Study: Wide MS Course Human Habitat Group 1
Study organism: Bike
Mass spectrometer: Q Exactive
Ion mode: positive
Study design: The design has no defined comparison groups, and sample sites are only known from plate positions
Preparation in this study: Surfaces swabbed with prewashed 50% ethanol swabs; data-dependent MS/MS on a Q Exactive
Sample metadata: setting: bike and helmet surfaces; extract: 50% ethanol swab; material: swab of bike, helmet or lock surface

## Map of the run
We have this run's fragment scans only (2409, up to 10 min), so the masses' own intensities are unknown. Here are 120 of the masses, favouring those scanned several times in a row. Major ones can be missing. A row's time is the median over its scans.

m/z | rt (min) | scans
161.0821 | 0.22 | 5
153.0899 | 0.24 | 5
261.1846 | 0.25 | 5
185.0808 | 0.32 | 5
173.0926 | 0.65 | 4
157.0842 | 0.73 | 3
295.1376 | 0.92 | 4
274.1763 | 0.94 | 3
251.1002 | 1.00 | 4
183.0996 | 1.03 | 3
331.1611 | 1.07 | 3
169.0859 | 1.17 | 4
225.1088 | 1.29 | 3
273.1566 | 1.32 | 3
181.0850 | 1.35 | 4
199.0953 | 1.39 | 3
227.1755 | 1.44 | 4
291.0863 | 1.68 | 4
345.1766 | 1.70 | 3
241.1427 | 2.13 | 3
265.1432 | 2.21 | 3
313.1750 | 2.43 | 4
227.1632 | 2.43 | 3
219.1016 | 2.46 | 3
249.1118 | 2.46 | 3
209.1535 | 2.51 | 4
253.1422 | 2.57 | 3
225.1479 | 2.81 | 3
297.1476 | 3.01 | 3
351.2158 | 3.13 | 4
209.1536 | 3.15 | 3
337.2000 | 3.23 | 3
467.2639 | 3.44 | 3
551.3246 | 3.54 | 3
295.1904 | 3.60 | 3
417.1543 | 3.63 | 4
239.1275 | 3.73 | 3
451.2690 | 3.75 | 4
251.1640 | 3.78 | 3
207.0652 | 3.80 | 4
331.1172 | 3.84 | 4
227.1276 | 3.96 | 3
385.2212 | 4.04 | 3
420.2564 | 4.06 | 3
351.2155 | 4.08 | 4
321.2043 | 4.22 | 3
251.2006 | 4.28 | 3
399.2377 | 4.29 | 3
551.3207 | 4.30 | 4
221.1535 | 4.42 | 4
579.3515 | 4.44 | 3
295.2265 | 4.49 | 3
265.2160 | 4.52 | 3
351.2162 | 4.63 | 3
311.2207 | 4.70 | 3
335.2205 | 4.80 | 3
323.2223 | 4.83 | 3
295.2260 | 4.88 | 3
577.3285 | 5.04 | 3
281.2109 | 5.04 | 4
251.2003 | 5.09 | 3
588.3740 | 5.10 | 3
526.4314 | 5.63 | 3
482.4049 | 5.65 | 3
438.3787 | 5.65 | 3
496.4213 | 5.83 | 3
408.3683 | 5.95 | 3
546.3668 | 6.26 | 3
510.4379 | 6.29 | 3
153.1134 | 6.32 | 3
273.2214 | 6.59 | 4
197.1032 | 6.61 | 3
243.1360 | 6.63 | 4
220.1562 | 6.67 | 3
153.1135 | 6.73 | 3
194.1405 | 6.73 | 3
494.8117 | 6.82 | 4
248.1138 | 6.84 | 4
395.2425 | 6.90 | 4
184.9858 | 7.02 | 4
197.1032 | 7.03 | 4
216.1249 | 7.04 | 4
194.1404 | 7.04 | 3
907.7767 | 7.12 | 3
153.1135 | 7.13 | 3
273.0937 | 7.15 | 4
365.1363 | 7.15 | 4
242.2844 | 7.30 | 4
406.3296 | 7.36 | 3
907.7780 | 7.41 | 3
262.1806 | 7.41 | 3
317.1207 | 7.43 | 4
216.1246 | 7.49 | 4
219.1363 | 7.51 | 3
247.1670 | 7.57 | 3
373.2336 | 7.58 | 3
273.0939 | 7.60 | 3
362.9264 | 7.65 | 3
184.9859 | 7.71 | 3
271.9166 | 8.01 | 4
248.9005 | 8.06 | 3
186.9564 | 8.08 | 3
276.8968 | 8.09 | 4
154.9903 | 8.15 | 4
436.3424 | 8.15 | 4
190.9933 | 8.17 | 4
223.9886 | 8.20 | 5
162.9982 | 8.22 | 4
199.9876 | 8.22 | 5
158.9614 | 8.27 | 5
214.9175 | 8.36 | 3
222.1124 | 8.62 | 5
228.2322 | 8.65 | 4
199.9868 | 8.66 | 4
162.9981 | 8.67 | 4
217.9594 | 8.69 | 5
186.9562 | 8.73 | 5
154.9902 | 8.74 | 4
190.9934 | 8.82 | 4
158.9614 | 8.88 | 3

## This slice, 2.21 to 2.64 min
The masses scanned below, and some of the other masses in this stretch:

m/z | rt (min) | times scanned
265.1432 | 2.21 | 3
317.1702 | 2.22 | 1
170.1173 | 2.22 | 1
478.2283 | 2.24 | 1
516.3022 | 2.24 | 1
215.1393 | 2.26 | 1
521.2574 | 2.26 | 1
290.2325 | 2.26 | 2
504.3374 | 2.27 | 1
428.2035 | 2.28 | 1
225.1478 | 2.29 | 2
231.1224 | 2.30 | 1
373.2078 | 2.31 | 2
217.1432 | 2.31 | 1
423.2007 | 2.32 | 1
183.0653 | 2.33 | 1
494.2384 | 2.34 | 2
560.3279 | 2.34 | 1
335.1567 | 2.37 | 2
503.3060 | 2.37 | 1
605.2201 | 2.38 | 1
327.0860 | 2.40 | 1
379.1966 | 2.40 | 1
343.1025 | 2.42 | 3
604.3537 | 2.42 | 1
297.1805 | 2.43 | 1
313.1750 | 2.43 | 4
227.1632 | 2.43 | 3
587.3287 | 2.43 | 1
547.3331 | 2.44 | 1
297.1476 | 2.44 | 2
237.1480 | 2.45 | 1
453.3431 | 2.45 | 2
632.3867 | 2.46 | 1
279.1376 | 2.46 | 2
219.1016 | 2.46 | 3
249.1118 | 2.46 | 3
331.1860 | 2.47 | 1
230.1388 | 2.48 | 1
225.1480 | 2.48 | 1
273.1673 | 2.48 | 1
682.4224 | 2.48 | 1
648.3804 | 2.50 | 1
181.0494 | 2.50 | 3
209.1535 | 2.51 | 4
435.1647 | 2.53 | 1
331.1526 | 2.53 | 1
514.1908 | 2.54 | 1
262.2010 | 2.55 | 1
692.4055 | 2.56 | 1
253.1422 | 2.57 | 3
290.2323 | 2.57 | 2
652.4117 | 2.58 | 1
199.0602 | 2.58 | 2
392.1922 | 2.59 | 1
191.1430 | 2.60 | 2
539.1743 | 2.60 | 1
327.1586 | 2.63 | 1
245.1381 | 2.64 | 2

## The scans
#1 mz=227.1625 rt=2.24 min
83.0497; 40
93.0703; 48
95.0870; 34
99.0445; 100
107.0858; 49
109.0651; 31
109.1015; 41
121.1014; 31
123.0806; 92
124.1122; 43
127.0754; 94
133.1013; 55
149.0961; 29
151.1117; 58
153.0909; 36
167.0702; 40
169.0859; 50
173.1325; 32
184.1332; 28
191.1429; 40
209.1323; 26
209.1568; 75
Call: Neutral losses: 2 H2O to 191.1429. Fragments with one fitting formula: 151.1117 C10H15O+, 127.0754 C7H11O2+, 109.1015 C8H13+, 109.0651 C7H9O+, 107.0858 C8H11+.

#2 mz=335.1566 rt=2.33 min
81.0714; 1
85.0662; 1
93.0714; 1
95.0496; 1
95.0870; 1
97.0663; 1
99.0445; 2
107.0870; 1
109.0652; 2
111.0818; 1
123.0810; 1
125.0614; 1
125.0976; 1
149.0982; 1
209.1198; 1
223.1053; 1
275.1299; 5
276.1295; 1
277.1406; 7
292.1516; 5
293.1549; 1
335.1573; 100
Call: Neutral losses: HNCO to 292.1516. Fragments with one fitting formula: 109.0652 C7H9O+, 99.0445 C5H7O2+, 95.0496 C6H7O+.

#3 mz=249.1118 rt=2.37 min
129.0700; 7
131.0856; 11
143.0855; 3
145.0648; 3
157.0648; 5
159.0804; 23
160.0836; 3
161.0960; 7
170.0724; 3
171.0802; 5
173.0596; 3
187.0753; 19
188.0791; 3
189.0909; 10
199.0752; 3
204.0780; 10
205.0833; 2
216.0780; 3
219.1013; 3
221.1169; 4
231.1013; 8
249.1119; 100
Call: The ion is C14H17O4+. (p = 1.00).
Peaks: m/z 129.0700 C10H9+ (C4H8O4 lost) | m/z 131.0856 C10H11+ (C4H6O4 lost) | m/z 143.0855 C11H11+ (C3H6O4 lost) | m/z 145.0648 C10H9O+ (C4H8O3 lost) | m/z 157.0648 C11H9O+ (C3H8O3 lost) | m/z 159.0804 C11H11O+ (C3H6O3 lost) | m/z 161.0960 C11H13O+ (C3H4O3 lost) | m/z 170.0724 C12H10O+• | m/z 171.0802 C12H11O+ (C2H6O3 lost) | m/z 173.0596 C11H9O2+ (C3H8O2 lost) | m/z 187.0753 C12H11O2+ (C2H6O2 lost) | m/z 189.0909 C12H13O2+ (C2H4O2 lost) | m/z 199.0752 C13H11O2+ | m/z 204.0780 C12H12O3+• | m/z 216.0780 C13H12O3+• | m/z 219.1013 C13H15O3+ (CH2O lost) | m/z 221.1169 C13H17O3+ (CO lost) | m/z 231.1013 C14H15O3+ (H2O lost) | m/z 249.1119 C14H17O4+ precursor

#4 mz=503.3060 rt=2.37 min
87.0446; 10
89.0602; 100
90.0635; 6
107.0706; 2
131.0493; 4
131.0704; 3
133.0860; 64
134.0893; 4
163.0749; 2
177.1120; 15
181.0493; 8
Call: [M+H]+ of undecaethylene glycol (C22H46O12); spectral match. OCCOCCOCCOCCOCCOCCOCCOCCOCCOCCOCCO.
Peaks: m/z 87.0446 C4H7O2+ | m/z 89.0602 C4H9O2+ | m/z 107.0706 C4H11O3+ | m/z 131.0704 C6H11O3+ | m/z 133.0860 C6H13O3+ | m/z 177.1120 C8H17O4+

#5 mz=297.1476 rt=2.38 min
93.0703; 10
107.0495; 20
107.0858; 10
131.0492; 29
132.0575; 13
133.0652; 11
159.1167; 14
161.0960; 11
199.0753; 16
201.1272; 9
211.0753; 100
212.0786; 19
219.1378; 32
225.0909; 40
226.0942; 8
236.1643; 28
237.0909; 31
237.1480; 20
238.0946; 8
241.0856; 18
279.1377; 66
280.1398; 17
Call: Ion C19H21O3+, likely [M+H]+ of C19H20O3; structure open. (p = 0.95).
Peaks: m/z 93.0703 C7H9+ | m/z 107.0495 C7H7O+ (C12H14O2 lost) | m/z 107.0858 C8H11+ (C11H10O3 lost) | m/z 131.0492 C9H7O+ (C10H14O2 lost) | m/z 132.0575 C9H8O+• | m/z 133.0652 C9H9O+ (C10H12O2 lost) | m/z 159.1167 C12H15+ (C7H6O3 lost) | m/z 161.0960 C11H13O+ (C8H8O2 lost) | m/z 199.0753 C13H11O2+ (C6H10O lost) | m/z 201.1272 C14H17O+ (C5H4O2 lost) | m/z 211.0753 C14H11O2+ (C5H10O lost) | m/z 225.0909 C15H13O2+ (C4H8O lost) | m/z 237.0909 C16H13O2+ (C3H8O lost) | m/z 241.0856 C15H13O3+ (C4H8 lost) | m/z 279.1377 C19H19O2+ (H2O lost)
Candidates for C19H20O3 [M+H]+, with the chance of each: Acerogenin L, O=C1CCCCc2ccc(cc2)Oc2cc(ccc2O)CC1 0.06 | Oc1ccc2cc1Oc1ccc(cc1)CCC(O)CCC=C2 (in silico) 0.04 | none of these 0.90

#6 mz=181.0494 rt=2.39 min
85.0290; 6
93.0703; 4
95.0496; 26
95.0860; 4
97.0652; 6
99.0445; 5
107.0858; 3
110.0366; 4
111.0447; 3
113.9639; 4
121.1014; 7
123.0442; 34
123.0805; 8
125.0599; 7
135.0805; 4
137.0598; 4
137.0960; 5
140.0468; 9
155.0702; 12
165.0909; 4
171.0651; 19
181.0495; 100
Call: The ion is C9H9O4+. May be an in-source fragment. (p = 1.00).
Peaks: m/z 85.0290 C4H5O2+ (C5H4O2 lost) | m/z 93.0703 C7H9+ (C2O4 lost) | m/z 95.0496 C6H7O+ (C3H2O3 lost) | m/z 97.0652 C6H9O+ (C3O3 lost) | m/z 99.0445 C5H7O2+ (C4H2O2 lost) | m/z 110.0366 C6H6O2+• | m/z 111.0447 C6H7O2+ (C3H2O2 lost) | m/z 123.0442 C7H7O2+ (C2H2O2 lost) | m/z 125.0599 C7H9O2+ (C2O2 lost) | m/z 137.0598 C8H9O2+ (CO2 lost) | m/z 140.0468 C7H8O3+• | m/z 181.0495 C9H9O4+ precursor

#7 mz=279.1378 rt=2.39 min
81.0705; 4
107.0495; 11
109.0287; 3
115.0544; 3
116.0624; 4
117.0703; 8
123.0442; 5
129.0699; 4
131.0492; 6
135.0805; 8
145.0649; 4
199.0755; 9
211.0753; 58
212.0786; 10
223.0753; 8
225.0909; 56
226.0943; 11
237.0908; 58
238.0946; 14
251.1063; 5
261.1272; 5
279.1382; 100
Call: Comes out with scan 5, and together they fit one molecule, C19H20O3, as [M+H]+ there and [M+H-H2O]+ here. So this ion is probably C19H19O2+.
Peaks: m/z 81.0705 C6H9+ (C13H10O2 lost) | m/z 107.0495 C7H7O+ (C12H12O lost) | m/z 109.0287 C6H5O2+ (C13H14 lost) | m/z 115.0544 C9H7+ (C10H12O2 lost) | m/z 117.0703 C9H9+ (C10H10O2 lost) | m/z 123.0442 C7H7O2+ (C12H12 lost) | m/z 129.0699 C10H9+ (C9H10O2 lost) | m/z 131.0492 C9H7O+ (C10H12O lost) | m/z 135.0805 C9H11O+ (C10H8O lost) | m/z 145.0649 C10H9O+ (C9H10O lost) | m/z 199.0755 C13H11O2+ (C6H8 lost) | m/z 211.0753 C14H11O2+ (C5H8 lost) | m/z 223.0753 C15H11O2+ (C4H8 lost) | m/z 225.0909 C15H13O2+ (C4H6 lost) | m/z 237.0908 C16H13O2+ (C3H6 lost) | m/z 251.1063 C17H15O2+ (C2H4 lost) | m/z 261.1272 C19H17O+ (H2O lost) | m/z 279.1382 C19H19O2+ precursor

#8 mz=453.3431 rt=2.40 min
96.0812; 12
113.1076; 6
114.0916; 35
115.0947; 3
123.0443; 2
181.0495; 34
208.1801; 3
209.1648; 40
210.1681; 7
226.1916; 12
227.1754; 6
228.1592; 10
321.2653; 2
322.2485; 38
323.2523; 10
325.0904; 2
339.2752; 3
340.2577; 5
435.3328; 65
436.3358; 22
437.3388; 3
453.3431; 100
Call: The ion is C24H45N4O4+. (p = 0.99).
Peaks: m/z 96.0812 C6H10N+ | m/z 113.1076 C6H13N2+ | m/z 114.0916 C6H12NO+ | m/z 181.0495 C9H9O4+ | m/z 208.1801 C12H22N3+ | m/z 209.1648 C12H21N2O+ | m/z 226.1916 C12H24N3O+ | m/z 227.1754 C12H23N2O2+ | m/z 228.1592 C12H22NO3+ | m/z 322.2485 C18H32N3O2+ (C6H13NO2 lost) | m/z 339.2752 C18H35N4O2+ (C6H10O2 lost) | m/z 435.3328 C24H43N4O3+ (H2O lost) | m/z 453.3431 C24H45N4O4+ precursor

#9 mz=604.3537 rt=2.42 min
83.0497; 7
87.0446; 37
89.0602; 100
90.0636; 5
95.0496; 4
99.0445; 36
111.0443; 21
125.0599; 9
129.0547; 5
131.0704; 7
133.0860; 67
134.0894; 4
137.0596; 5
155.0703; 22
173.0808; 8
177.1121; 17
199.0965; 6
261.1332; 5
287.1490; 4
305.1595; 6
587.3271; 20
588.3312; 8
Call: Ion C26H54NO14+, likely [M+NH4]+ of C26H50O14; structure open. (p = 0.97).
Peaks: m/z 83.0497 C5H7O+ | m/z 87.0446 C4H7O2+ | m/z 89.0602 C4H9O2+ | m/z 95.0496 C6H7O+ | m/z 99.0445 C5H7O2+ | m/z 111.0443 C6H7O2+ | m/z 125.0599 C7H9O2+ | m/z 129.0547 C6H9O3+ | m/z 131.0704 C6H11O3+ | m/z 133.0860 C6H13O3+ | m/z 137.0596 C8H9O2+ | m/z 155.0703 C8H11O3+ | m/z 173.0808 C8H13O4+ | m/z 177.1121 C8H17O4+ | m/z 199.0965 C10H15O4+ | m/z 261.1332 C12H21O6+ | m/z 287.1490 C14H23O6+ | m/z 305.1595 C14H25O7+ | m/z 587.3271 C26H51O14+ (NH3 lost)

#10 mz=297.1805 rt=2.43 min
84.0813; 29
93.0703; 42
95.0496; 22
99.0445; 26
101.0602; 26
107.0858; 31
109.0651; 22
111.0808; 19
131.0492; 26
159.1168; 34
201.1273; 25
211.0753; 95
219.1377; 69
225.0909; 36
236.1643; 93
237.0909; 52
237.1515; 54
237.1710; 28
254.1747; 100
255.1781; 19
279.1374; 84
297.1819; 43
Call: Tentative composition C15H25N2O4+. This spectrum alone may not be enough to confirm it. (p = 0.74).
Peaks: m/z 84.0813 C5H10N+ | m/z 93.0703 C7H9+ | m/z 95.0496 C6H7O+ | m/z 99.0445 C5H7O2+ (C10H18N2O2 lost) | m/z 101.0602 C5H9O2+ (C10H16N2O2 lost) | m/z 107.0858 C8H11+ (C7H14N2O4 lost) | m/z 109.0651 C7H9O+ (C8H16N2O3 lost) | m/z 111.0808 C7H11O+ (C8H14N2O3 lost) | m/z 131.0492 C9H7O+ | m/z 159.1168 C12H15+ (C3H10N2O4 lost) | m/z 201.1273 C14H17O+ | m/z 219.1377 C14H19O2+ (CH6N2O2 lost) | m/z 236.1643 C14H22NO2+ (CH3NO2 lost) | m/z 254.1747 C14H24NO3+ (HNCO lost) | m/z 297.1819 C15H25N2O4+ precursor

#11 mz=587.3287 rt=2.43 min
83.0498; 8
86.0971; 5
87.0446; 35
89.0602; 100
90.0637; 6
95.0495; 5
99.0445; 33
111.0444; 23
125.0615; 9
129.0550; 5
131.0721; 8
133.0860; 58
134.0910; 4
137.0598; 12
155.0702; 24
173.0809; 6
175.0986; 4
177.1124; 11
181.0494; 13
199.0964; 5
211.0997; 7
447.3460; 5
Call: Elutes with scan 9, and together they fit one molecule, C26H50O14, as [M+NH4]+ there and [M+H]+ here. That would make the ion C26H51O14+.
Peaks: m/z 83.0498 C5H7O+ | m/z 87.0446 C4H7O2+ | m/z 89.0602 C4H9O2+ | m/z 95.0495 C6H7O+ | m/z 99.0445 C5H7O2+ | m/z 111.0444 C6H7O2+ | m/z 129.0550 C6H9O3+ | m/z 133.0860 C6H13O3+ | m/z 137.0598 C8H9O2+ | m/z 155.0702 C8H11O3+ | m/z 173.0809 C8H13O4+ | m/z 177.1124 C8H17O4+ | m/z 181.0494 C9H9O4+ | m/z 199.0964 C10H15O4+
Candidates for C26H50O14 [M+H]+, with the chance of each: OCCOCCOCCOCCOCCOC1COC2C(OCCOCCOCCOCCOCCO)COC12 (in silico) 0.09 | O=C(CCCCC(=O)OCCOCCOCCOCCOCCO)OCCOCCOCCOCCOCCO (in silico) 0.04 | none of these 0.87

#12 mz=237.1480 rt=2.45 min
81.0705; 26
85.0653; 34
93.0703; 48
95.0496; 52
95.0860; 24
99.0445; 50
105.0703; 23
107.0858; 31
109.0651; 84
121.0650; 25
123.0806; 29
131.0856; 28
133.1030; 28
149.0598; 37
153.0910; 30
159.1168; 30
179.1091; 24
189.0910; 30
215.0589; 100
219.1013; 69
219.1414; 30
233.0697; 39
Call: Fragments with one fitting formula: 159.1168 C12H15+, 131.0856 C10H11+, 121.0650 C8H9O+, 109.0651 C7H9O+, 107.0858 C8H11+, 105.0703 C8H9+, 99.0445 C5H7O2+, 95.0860 C7H11+, 95.0496 C6H7O+, 93.0703 C7H9+, 85.0653 C5H9O+, 81.0705 C6H9+.

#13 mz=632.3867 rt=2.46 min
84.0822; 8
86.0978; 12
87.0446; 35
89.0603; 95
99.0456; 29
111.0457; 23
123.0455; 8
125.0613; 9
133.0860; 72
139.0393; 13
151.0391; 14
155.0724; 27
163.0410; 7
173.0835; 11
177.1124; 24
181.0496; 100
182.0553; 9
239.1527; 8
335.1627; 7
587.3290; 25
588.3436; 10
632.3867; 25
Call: Neutral losses: C2H7N to 587.3290. Fragments with one fitting formula: 139.0393 C7H7O3+, 133.0860 C6H13O3+, 89.0603 C4H9O2+, 87.0446 C4H7O2+.

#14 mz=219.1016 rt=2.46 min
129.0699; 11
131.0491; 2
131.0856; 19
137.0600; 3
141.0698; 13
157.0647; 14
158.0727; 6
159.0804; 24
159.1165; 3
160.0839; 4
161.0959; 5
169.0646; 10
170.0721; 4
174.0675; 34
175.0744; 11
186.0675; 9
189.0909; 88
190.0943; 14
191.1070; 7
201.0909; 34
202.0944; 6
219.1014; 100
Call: The ion is C13H15O3+. (p = 1.00).
Peaks: m/z 129.0699 C10H9+ (C3H6O3 lost) | m/z 131.0856 C10H11+ (C3H4O3 lost) | m/z 141.0698 C11H9+ (C2H6O3 lost) | m/z 157.0647 C11H9O+ (C2H6O2 lost) | m/z 159.0804 C11H11O+ (C2H4O2 lost) | m/z 161.0959 C11H13O+ (C2H2O2 lost) | m/z 169.0646 C12H9O+ | m/z 174.0675 C11H10O2+• | m/z 189.0909 C12H13O2+ (CH2O lost) | m/z 191.1070 C12H15O2+ (CO lost) | m/z 201.0909 C13H13O2+ (H2O lost) | m/z 219.1014 C13H15O3+ precursor

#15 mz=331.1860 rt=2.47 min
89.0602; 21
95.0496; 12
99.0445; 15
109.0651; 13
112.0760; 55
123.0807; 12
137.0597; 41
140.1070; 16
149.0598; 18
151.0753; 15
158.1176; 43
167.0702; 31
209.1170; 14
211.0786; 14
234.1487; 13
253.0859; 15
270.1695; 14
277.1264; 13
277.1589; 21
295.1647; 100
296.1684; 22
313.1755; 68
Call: Ion C15H27N2O6+, likely [M+H]+ of C15H26N2O6; structure open. (p = 0.76).
Peaks: m/z 89.0602 C4H9O2+ | m/z 95.0496 C6H7O+ | m/z 99.0445 C5H7O2+ | m/z 109.0651 C7H9O+ | m/z 112.0760 C6H10NO+ | m/z 137.0597 C8H9O2+ (C7H18N2O4 lost) | m/z 140.1070 C8H14NO+ (C7H13NO5 lost) | m/z 149.0598 C9H9O2+ | m/z 151.0753 C9H11O2+ (C6H16N2O4 lost) | m/z 158.1176 C8H16NO2+ (C7H11NO4 lost) | m/z 167.0702 C9H11O3+ (C6H16N2O3 lost) | m/z 209.1170 C12H17O3+ (C3H10N2O3 lost) | m/z 234.1487 C14H20NO2+ | m/z 270.1695 C14H24NO4+ (CH3NO2 lost) | m/z 295.1647 C15H23N2O4+ (2 H2O lost) | m/z 313.1755 C15H25N2O5+ (H2O lost)

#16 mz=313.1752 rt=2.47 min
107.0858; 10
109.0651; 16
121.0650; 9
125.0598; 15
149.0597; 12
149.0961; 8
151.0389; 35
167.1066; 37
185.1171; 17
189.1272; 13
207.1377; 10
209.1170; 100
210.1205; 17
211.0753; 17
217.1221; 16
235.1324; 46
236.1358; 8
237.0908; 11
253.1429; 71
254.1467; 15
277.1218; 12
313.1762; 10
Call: Appears at about the same time as scan 15, and the two masses fit one molecule, C15H26N2O6, as [M+H]+ there and [M+H-H2O]+ here. The ion is then C15H25N2O5+.
Peaks: m/z 107.0858 C8H11+ | m/z 109.0651 C7H9O+ | m/z 121.0650 C8H9O+ (C7H16N2O4 lost) | m/z 125.0598 C7H9O2+ (C8H16N2O3 lost) | m/z 149.0597 C9H9O2+ (C6H16N2O3 lost) | m/z 149.0961 C10H13O+ (C5H12N2O4 lost) | m/z 151.0389 C8H7O3+ (C7H18N2O2 lost) | m/z 167.1066 C10H15O2+ (C5H10N2O3 lost) | m/z 185.1171 C10H17O3+ (C5H8N2O2 lost) | m/z 189.1272 C13H17O+ (C2H8N2O4 lost) | m/z 207.1377 C13H19O2+ (C2H6N2O3 lost) | m/z 209.1170 C12H17O3+ (C3H8N2O2 lost) | m/z 217.1221 C14H17O2+ | m/z 235.1324 C14H19O3+ (CH6N2O2 lost) | m/z 253.1429 C14H21O4+ (CH4N2O lost) | m/z 313.1762 C15H25N2O5+ precursor

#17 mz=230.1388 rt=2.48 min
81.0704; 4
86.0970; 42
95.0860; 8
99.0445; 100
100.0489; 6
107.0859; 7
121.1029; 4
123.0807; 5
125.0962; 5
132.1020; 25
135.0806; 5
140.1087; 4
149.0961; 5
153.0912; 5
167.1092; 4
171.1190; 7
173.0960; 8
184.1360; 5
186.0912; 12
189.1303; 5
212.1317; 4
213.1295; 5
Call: The ion is C11H20NO4+. (p = 0.99).
Peaks: m/z 81.0704 C6H9+ (C5H11NO4 lost) | m/z 86.0970 C5H12N+ (C6H8O4 lost) | m/z 95.0860 C7H11+ (C4H9NO4 lost) | m/z 99.0445 C5H7O2+ (C6H13NO2 lost) | m/z 107.0859 C8H11+ (C3H9NO4 lost) | m/z 132.1020 C6H14NO2+ (C5H6O2 lost) | m/z 135.0806 C9H11O+ | m/z 149.0961 C10H13O+ | m/z 153.0912 C9H13O2+ (C2H7NO2 lost)

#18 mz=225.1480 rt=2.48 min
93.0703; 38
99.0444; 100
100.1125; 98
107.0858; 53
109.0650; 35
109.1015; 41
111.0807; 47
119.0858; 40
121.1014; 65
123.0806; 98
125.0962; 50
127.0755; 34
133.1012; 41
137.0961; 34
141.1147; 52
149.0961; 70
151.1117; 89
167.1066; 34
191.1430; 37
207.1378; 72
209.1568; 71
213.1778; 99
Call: Ion C13H21O3+, likely [M+H]+ of C13H20O3; structure open. (p = 0.95).
Peaks: m/z 93.0703 C7H9+ (C6H12O3 lost) | m/z 99.0444 C5H7O2+ (C8H14O lost) | m/z 107.0858 C8H11+ (C5H10O3 lost) | m/z 109.0650 C7H9O+ (C6H12O2 lost) | m/z 109.1015 C8H13+ (C5H8O3 lost) | m/z 111.0807 C7H11O+ (C6H10O2 lost) | m/z 119.0858 C9H11+ (C4H10O3 lost) | m/z 127.0755 C7H11O2+ (C6H10O lost) | m/z 133.1012 C10H13+ (C3H8O3 lost) | m/z 137.0961 C9H13O+ (C4H8O2 lost) | m/z 149.0961 C10H13O+ (C3H8O2 lost) | m/z 151.1117 C10H15O+ (C3H6O2 lost) | m/z 167.1066 C10H15O2+ (C3H6O lost) | m/z 207.1378 C13H19O2+ (H2O lost)

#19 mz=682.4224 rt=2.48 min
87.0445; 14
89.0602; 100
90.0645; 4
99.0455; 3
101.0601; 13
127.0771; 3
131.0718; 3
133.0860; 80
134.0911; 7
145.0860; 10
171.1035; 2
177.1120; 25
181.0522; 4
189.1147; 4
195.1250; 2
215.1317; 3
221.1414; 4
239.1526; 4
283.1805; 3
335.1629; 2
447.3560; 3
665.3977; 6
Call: Ion C29H64NO16+, likely [M+NH4]+ of C29H60O16; structure open. (p = 0.80).
Peaks: m/z 87.0445 C4H7O2+ | m/z 89.0602 C4H9O2+ | m/z 101.0601 C5H9O2+ | m/z 133.0860 C6H13O3+ | m/z 145.0860 C7H13O3+ | m/z 177.1120 C8H17O4+ | m/z 665.3977 C29H61O16+ (NH3 lost)
Candidates for C29H60O16 [M+NH4]+, with the chance of each: OCCOCCOCCOCCOCCOCCOCCOCC(O)COCCOCCOCCOCCOCCOCCO (in silico) 0.12 | COC(O)COCCOCCOCCOCCOCCOCCOCCOCCOCCOCCOCCOCCOCCO 0.05 | OCCOCCOCCOCCOCCOCCOCC(O)CC(O)COCCOCCOCCOCCOCCOCCO (in silico) 0.04 | none of these 0.79

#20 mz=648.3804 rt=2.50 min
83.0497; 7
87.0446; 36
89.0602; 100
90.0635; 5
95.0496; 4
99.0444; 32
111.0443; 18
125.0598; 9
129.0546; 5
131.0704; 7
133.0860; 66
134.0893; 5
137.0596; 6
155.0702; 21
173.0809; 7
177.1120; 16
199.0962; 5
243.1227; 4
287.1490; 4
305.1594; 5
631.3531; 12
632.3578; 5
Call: Ion C28H58NO15+, likely [M+NH4]+ of C28H54O15; structure open. (p = 0.97).
Peaks: m/z 83.0497 C5H7O+ | m/z 87.0446 C4H7O2+ | m/z 89.0602 C4H9O2+ | m/z 99.0444 C5H7O2+ | m/z 111.0443 C6H7O2+ | m/z 125.0598 C7H9O2+ | m/z 129.0546 C6H9O3+ | m/z 131.0704 C6H11O3+ | m/z 133.0860 C6H13O3+ | m/z 137.0596 C8H9O2+ | m/z 155.0702 C8H11O3+ | m/z 173.0809 C8H13O4+ | m/z 177.1120 C8H17O4+ | m/z 199.0962 C10H15O4+ | m/z 243.1227 C12H19O5+ | m/z 305.1594 C14H25O7+ | m/z 631.3531 C28H55O15+ (NH3 lost)
Candidates for C28H54O15 [M+NH4]+, with the chance of each: OCCOCCOCCOCCOCCOCCOC1COC2C(OCCOCCOCCOCCOCCO)COC12 (in silico) 0.14 | none of these 0.86

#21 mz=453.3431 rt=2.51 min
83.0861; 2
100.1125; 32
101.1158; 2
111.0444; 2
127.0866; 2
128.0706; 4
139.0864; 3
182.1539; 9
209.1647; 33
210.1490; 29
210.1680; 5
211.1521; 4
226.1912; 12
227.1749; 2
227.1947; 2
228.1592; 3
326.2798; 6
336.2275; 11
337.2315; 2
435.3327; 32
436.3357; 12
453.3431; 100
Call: The ion is C24H45N4O4+. (p = 1.00).
Peaks: m/z 83.0861 C6H11+ | m/z 100.1125 C6H14N+ | m/z 111.0444 C6H7O2+ | m/z 127.0866 C6H11N2O+ | m/z 128.0706 C6H10NO2+ | m/z 139.0864 C7H11N2O+ | m/z 182.1539 C11H20NO+ | m/z 209.1647 C12H21N2O+ | m/z 210.1490 C12H20NO2+ | m/z 226.1912 C12H24N3O+ | m/z 227.1749 C12H23N2O2+ | m/z 228.1592 C12H22NO3+ | m/z 326.2798 C18H36N3O2+ (C6H9NO2 lost) | m/z 336.2275 C18H30N3O3+ (C6H15NO lost) | m/z 435.3327 C24H43N4O3+ (H2O lost) | m/z 453.3431 C24H45N4O4+ precursor

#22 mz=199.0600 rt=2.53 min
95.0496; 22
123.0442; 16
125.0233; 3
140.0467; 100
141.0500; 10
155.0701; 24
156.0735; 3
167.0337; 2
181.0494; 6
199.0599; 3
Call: [M+H]+, C9H10O5, COc1cc(C(=O)O)cc(OC)c1O, Syringic acid [level 2].
Peaks: m/z 95.0496 C6H7O+ (C3H4O4 lost) | m/z 123.0442 C7H7O2+ (C2H4O3 lost) | m/z 125.0233 C6H5O3+ (C3H6O2 lost) | m/z 140.0467 C7H8O3+• | m/z 155.0701 C8H11O3+ (CO2 lost) | m/z 167.0337 C8H7O4+ (CH4O lost) | m/z 181.0494 C9H9O4+ (H2O lost) | m/z 199.0599 C9H11O5+ precursor

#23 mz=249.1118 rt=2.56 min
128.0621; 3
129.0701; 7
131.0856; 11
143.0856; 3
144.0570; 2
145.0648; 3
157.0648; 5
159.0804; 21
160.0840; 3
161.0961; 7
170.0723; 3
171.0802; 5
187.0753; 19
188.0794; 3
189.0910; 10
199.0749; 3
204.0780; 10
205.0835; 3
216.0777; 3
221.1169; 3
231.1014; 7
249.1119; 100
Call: The ion is C14H17O4+. (p = 1.00).
Peaks: m/z 128.0621 C10H8+• | m/z 129.0701 C10H9+ (C4H8O4 lost) | m/z 131.0856 C10H11+ (C4H6O4 lost) | m/z 143.0856 C11H11+ (C3H6O4 lost) | m/z 144.0570 C10H8O+• | m/z 145.0648 C10H9O+ (C4H8O3 lost) | m/z 157.0648 C11H9O+ (C3H8O3 lost) | m/z 159.0804 C11H11O+ (C3H6O3 lost) | m/z 161.0961 C11H13O+ (C3H4O3 lost) | m/z 170.0723 C12H10O+• | m/z 171.0802 C12H11O+ (C2H6O3 lost) | m/z 187.0753 C12H11O2+ (C2H6O2 lost) | m/z 189.0910 C12H13O2+ (C2H4O2 lost) | m/z 199.0749 C13H11O2+ | m/z 204.0780 C12H12O3+• | m/z 216.0777 C13H12O3+• | m/z 221.1169 C13H17O3+ (CO lost) | m/z 231.1014 C14H15O3+ (H2O lost) | m/z 249.1119 C14H17O4+ precursor

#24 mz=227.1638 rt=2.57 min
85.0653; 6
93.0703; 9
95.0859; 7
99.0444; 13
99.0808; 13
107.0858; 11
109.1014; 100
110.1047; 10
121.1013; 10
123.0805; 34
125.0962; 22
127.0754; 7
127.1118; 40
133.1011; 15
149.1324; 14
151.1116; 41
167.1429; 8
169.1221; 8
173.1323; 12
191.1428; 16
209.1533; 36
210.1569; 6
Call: The ion is C13H23O3+. (p = 1.00).
Peaks: m/z 85.0653 C5H9O+ (C8H14O2 lost) | m/z 93.0703 C7H9+ (C6H14O3 lost) | m/z 95.0859 C7H11+ (C6H12O3 lost) | m/z 99.0444 C5H7O2+ (C8H16O lost) | m/z 99.0808 C6H11O+ (C7H12O2 lost) | m/z 107.0858 C8H11+ (C5H12O3 lost) | m/z 109.1014 C8H13+ (C5H10O3 lost) | m/z 127.0754 C7H11O2+ (C6H12O lost) | m/z 127.1118 C8H15O+ (C5H8O2 lost) | m/z 133.1011 C10H13+ | m/z 149.1324 C11H17+ (C2H6O3 lost) | m/z 151.1116 C10H15O+ (C3H8O2 lost) | m/z 167.1429 C11H19O+ (C2H4O2 lost) | m/z 169.1221 C10H17O2+ (C3H6O lost) | m/z 173.1323 C13H17+ (3 H2O lost) | m/z 191.1428 C13H19O+ (2 H2O lost) | m/z 209.1533 C13H21O2+ (H2O lost)

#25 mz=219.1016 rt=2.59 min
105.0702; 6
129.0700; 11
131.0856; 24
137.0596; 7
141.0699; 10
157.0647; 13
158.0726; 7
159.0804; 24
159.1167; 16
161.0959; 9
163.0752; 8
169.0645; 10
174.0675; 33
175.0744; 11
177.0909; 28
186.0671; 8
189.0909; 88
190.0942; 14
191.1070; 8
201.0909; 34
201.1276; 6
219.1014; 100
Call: The ion is C13H15O3+. May be an in-source fragment. (p = 1.00).
Peaks: m/z 105.0702 C8H9+ (C5H6O3 lost) | m/z 129.0700 C10H9+ (C3H6O3 lost) | m/z 131.0856 C10H11+ (C3H4O3 lost) | m/z 137.0596 C8H9O2+ (C5H6O lost) | m/z 141.0699 C11H9+ (C2H6O3 lost) | m/z 157.0647 C11H9O+ (C2H6O2 lost) | m/z 159.0804 C11H11O+ (C2H4O2 lost) | m/z 161.0959 C11H13O+ (C2H2O2 lost) | m/z 163.0752 C10H11O2+ (C3H4O lost) | m/z 169.0645 C12H9O+ | m/z 174.0675 C11H10O2+• | m/z 177.0909 C11H13O2+ (C2H2O lost) | m/z 189.0909 C12H13O2+ (CH2O lost) | m/z 191.1070 C12H15O2+ (CO lost) | m/z 201.0909 C13H13O2+ (H2O lost) | m/z 219.1014 C13H15O3+ precursor

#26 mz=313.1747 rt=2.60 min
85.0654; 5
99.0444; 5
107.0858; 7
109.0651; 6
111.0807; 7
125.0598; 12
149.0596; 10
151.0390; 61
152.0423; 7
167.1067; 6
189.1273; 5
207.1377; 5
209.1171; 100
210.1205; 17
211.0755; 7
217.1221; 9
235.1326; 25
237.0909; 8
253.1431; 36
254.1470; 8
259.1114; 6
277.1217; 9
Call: Comes out with scan 15, and together they fit one molecule, C15H26N2O6, as [M+H]+ there and [M+H-H2O]+ here. From this scan alone: Tentative formulas, best first: C15H25N2O5+ 0.15. Fragments with one fitting formula: 125.0598 C7H9O2+, 111.0807 C7H11O+, 109.0651 C7H9O+, 107.0858 C8H11+, 99.0444 C5H7O2+, 85.0654 C5H9O+.

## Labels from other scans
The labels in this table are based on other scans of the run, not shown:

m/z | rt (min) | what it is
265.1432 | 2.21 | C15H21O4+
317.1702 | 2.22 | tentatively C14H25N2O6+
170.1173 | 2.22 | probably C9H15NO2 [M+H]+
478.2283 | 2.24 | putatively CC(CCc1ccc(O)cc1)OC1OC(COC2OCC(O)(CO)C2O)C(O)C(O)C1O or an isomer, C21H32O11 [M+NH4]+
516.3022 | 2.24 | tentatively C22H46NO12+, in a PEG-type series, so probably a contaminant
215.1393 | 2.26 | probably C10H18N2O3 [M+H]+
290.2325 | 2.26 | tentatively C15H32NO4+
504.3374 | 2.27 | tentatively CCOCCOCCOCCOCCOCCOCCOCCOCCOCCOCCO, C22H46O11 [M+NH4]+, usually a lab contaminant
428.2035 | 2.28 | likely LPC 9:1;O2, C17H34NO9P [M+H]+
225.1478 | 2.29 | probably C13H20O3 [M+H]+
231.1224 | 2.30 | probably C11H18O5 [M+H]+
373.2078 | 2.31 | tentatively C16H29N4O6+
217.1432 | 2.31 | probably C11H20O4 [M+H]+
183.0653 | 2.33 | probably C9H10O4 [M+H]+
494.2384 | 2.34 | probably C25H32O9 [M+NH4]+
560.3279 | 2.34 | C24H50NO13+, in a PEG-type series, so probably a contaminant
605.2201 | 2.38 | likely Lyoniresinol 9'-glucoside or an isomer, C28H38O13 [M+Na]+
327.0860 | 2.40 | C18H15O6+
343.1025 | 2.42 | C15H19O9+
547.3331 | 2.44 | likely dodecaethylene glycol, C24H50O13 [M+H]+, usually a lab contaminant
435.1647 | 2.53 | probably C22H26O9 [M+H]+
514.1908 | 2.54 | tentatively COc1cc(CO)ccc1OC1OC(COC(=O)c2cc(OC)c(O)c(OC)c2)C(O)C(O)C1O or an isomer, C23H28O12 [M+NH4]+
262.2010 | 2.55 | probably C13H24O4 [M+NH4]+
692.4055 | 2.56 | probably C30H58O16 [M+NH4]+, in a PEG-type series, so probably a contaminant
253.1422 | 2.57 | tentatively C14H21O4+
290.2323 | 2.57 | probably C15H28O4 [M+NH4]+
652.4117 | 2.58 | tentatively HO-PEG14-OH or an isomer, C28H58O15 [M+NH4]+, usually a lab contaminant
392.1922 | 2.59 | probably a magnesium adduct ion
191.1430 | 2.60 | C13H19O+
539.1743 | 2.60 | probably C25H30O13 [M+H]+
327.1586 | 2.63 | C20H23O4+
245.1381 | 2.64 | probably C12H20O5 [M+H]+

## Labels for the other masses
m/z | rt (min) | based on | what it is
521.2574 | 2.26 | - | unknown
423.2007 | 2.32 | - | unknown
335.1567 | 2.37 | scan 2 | unknown
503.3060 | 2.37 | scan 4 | putatively undecaethylene glycol, C22H46O12 [M+H]+, usually a lab contaminant
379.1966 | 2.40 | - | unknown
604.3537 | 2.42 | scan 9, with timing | probably [M+NH4]+ of the molecule that gives 587.3287 (C26H50O14)
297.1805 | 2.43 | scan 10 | tentatively C15H25N2O4+
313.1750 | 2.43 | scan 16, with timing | probably [M+H-H2O]+ of the molecule that gives 331.1860 (C15H26N2O6)
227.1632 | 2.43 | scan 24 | C13H23O3+
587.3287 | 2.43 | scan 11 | probably C26H50O14 [M+H]+
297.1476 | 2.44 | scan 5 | probably C19H20O3 [M+H]+
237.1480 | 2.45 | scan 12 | unknown
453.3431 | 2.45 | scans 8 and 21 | C24H45N4O4+
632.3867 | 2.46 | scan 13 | unknown
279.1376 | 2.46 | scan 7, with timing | probably [M+H-H2O]+ of the molecule that gives 297.1476 (C19H20O3)
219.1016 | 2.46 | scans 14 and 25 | C13H15O3+
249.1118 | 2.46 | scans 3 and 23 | C14H17O4+
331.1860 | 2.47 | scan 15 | probably C15H26N2O6 [M+H]+
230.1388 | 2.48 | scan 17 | C11H20NO4+
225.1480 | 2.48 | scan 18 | probably C13H20O3 [M+H]+
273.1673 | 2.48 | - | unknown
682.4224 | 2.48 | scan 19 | probably C29H60O16 [M+NH4]+
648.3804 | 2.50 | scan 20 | probably C28H54O15 [M+NH4]+, in a PEG-type series, so probably a contaminant
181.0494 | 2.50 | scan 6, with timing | probably [M+H-H2O]+ of the molecule that gives 199.0602 (putatively Syringic acid)
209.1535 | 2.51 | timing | probably [M+H-2H2O]+ of the molecule that gives 262.2010 (C13H24O4)
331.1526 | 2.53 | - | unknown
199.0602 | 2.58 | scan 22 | putatively Syringic acid, C9H10O5 [M+H]+

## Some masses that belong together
- At 2.43 min, 2 masses probably come from one molecule, C26H50O14: 587.3287 [M+H]+ and 604.3537 [M+NH4]+.
- At 2.44 min, 2 masses probably come from one molecule, C19H20O3: 297.1476 [M+H]+ and 279.1376 [M+H-H2O]+.
- At 2.47 min, 2 masses probably come from one molecule, C15H26N2O6: 331.1860 [M+H]+ and 313.1750 [M+H-H2O]+.
- At 2.55 min, 2 masses probably come from one molecule, C13H24O4: 262.2010 [M+NH4]+ and 209.1535 [M+H-2H2O]+.
- At 2.58 min, 2 masses probably come from one molecule, putatively Syringic acid (C9H10O5): 199.0602 [M+H]+ and 181.0494 [M+H-H2O]+.